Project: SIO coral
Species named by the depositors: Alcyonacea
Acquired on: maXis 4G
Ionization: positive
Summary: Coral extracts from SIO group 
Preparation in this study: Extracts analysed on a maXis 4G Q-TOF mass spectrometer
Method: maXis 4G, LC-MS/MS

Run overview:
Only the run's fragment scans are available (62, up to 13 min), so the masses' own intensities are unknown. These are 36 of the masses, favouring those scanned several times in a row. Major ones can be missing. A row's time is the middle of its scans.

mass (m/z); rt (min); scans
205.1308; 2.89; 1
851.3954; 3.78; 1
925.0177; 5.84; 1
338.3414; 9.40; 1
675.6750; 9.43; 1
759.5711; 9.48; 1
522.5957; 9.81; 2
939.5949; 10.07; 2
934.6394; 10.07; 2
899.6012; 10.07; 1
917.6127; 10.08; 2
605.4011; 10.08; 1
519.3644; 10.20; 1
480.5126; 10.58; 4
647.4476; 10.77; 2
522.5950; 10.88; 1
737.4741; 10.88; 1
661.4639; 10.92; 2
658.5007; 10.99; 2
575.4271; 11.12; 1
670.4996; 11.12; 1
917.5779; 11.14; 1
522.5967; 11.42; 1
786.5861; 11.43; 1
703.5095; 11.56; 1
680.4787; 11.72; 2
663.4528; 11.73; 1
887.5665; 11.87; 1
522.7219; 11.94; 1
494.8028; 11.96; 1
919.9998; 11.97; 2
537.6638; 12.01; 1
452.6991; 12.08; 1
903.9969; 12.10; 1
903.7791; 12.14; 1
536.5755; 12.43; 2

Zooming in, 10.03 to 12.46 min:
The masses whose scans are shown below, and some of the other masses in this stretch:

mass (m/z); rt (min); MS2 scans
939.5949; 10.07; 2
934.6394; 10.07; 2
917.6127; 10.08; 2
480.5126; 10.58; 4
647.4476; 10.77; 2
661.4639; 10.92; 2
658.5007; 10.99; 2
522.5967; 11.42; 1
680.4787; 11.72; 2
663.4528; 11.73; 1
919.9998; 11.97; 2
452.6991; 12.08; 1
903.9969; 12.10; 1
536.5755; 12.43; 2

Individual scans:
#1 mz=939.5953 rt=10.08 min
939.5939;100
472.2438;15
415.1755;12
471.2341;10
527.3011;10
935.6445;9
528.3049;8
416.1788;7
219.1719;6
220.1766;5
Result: Tentatively CC(C)(C)c1cc(CCC(=O)OCC(CO)(COC(=O)CCc2cc(C(C)(C)C)c(O)c(C(C)(C)C)c2)COC(=O)CCc2cc(C(C)(C)C)c(O)c(C(C)(C)C)c2)cc(C(C)(C)C)c1O or a related isomer (C56H84O10, [M+Na]+). This scan alone may not settle the call. (p = 0.51).
Peaks:
  219.1719 C13H24NaO+
  415.1755 C23H27O7+
  416.1788 C21H29NaO7+•
  527.3011 C31H43O7+
  939.5939 C56H84NaO10+ (precursor)
Chance of each structure for C56H84O10 [M+Na]+:
  CC(C)(C)c1cc(CCC(=O)OCC(CO)(COC(=O)CCc2cc(C(C)(C)C)c(O)c(C(C)(C)C)c2)COC(=O)CCc2cc(C(C)(C)C)c(O)c(C(C)(C)C)c2)cc(C(C)(C)C)c1O, p=0.31
  COCC(COC(=O)CCc1cc(C(C)C)c(O)c(C(C)(C)C)c1)(COC(=O)CCc1cc(C(C)(C)C)c(O)c(C(C)(C)C)c1)COC(=O)CCc1cc(C(C)(C)C)c(O)c(C(C)(C)C)c1, p=0.05
  other, p=0.64

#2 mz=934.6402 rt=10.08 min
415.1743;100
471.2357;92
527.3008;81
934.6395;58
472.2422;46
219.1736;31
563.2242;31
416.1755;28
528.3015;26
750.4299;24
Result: Comes out with scan 1, and together they fit one molecule, C56H84O10, as [M+Na]+ there and [M+NH4]+ here. The ion is then C56H88NO10+.
Peaks:
  219.1736 C15H23O+
  415.1743 C23H27O7+
  471.2357 C27H35O7+
  472.2422 C27H36O7+•
  750.4299 C44H62O10+•
  934.6395 C56H88NO10+ (precursor)

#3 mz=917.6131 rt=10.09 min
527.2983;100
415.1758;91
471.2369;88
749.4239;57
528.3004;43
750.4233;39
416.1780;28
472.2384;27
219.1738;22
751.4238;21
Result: Appears at about the same time as scan 1, and together they fit one molecule, C56H84O10, as [M+Na]+ there and [M+H]+ here. [M+H]+ of C56H84O10; best candidate, uncertain: CC(C)(C)c1cc(CCC(=O)OCC(CO)(COC(=O)CCc2cc(C(C)(C)C)c(O)c(C(C)(C)C)c2)COC(=O)CCc2cc(C(C)(C)C)c(O)c(C(C)(C)C)c2)cc(C(C)(C)C)c1O. (p = 0.64).
Peaks:
  219.1738 C15H23O+
  415.1758 C23H27O7+
  471.2369 C27H35O7+
  527.2983 C31H43O7+
  749.4239 C44H61O10+
Chance of each structure for C56H84O10 [M+H]+:
  CC(C)(C)c1cc(CCC(=O)OCC(CO)(COC(=O)CCc2cc(C(C)(C)C)c(O)c(C(C)(C)C)c2)COC(=O)CCc2cc(C(C)(C)C)c(O)c(C(C)(C)C)c2)cc(C(C)(C)C)c1O, p=0.64
  other, p=0.36

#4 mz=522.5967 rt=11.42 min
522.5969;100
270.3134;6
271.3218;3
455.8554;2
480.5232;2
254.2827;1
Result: Ion formula C36H76N+; adduct and structure open. (p = 0.97).
Peaks:
  254.2827 C17H36N+
  270.3134 C18H40N+
  522.5969 C36H76N+ (precursor)

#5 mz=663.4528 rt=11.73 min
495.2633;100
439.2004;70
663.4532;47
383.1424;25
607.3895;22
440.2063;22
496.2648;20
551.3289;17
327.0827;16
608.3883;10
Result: C42H63O4P, seen as [M+H]+. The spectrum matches Tris(2,4-di-tert-butylphenyl)phosphate, CC(C)(C)c1ccc(OP(=O)(Oc2ccc(C(C)(C)C)cc2C(C)(C)C)Oc2ccc(C(C)(C)C)cc2C(C)(C)C)c(C(C)(C)C)c1 (MSI level 2).
Peaks:
  439.2004 C26H32O4P+
  495.2633 C30H40O4P+
  551.3289 C34H48O4P+
  607.3895 C38H56O4P+ loss of C4H8
  663.4532 C42H64O4P+ (precursor)

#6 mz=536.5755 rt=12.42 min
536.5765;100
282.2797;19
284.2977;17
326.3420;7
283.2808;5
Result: Ion formula C36H74NO+; adduct and structure open. (p = 0.97).
Peaks:
  282.2797 C18H36NO+
  326.3420 C21H44NO+
  536.5765 C36H74NO+ (precursor)
Chance of each structure for C36H73NO [M+H]+:
  N-octadecyloctadecan-1-imine oxide, CCCCCCCCCCCCCCCCCC=[N+]([O-])CCCCCCCCCCCCCCCCCC, p=0.40
  N-octadecyloctadecanamide, CCCCCCCCCCCCCCCCCCNC(=O)CCCCCCCCCCCCCCCCC, p=0.22
  16-methyl-N-(16-methylheptadecyl)heptadecanamide, CC(C)CCCCCCCCCCCCCCCNC(=O)CCCCCCCCCCCCCCC(C)C, p=0.07
  other, p=0.31

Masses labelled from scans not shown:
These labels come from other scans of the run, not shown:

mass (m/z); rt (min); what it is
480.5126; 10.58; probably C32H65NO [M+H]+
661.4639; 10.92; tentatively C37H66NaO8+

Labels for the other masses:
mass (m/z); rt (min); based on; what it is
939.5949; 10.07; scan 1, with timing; probably [M+Na]+ of the molecule that gives 917.6127 (C56H84O10), usually a lab contaminant
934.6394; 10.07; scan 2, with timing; probably [M+NH4]+ of the molecule that gives 917.6127 (C56H84O10), usually a lab contaminant
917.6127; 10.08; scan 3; tentatively CC(C)(C)c1cc(CCC(=O)OCC(CO)(COC(=O)CCc2cc(C(C)(C)C)c(O)c(C(C)(C)C)c2)COC(=O)CCc2cc(C(C)(C)C)c(O)c(C(C)(C)C)c2)cc(C(C)(C)C)c1O, C56H84O10 [M+H]+, usually a lab contaminant
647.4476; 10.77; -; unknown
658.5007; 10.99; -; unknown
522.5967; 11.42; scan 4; C36H76N+
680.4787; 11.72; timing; probably [M+NH4]+ of the molecule that gives 663.4528 (putatively Tris(2,4-di-tert-butylphenyl)phosphate), usually a lab contaminant
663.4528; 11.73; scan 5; putatively Tris(2,4-di-tert-butylphenyl)phosphate, C42H63O4P [M+H]+, usually a lab contaminant
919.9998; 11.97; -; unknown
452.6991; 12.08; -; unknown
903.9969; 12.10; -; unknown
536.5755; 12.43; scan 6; C36H74NO+

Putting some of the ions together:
- At 10.08 min, 3 masses probably come from one molecule, tentatively CC(C)(C)c1cc(CCC(=O)OCC(CO)(COC(=O)CCc2cc(C(C)(C)C)c(O)c(C(C)(C)C)c2)COC(=O)CCc2cc(C(C)(C)C)c(O)c(C(C)(C)C)c2)cc(C(C)(C)C)c1O (C56H84O10), usually a lab contaminant: 917.6127 [M+H]+, 939.5949 [M+Na]+ and 934.6394 [M+NH4]+.
- At 11.73 min, 2 masses probably come from one molecule, putatively Tris(2,4-di-tert-butylphenyl)phosphate (C42H63O4P), usually a lab contaminant: 663.4528 [M+H]+ and 680.4787 [M+NH4]+.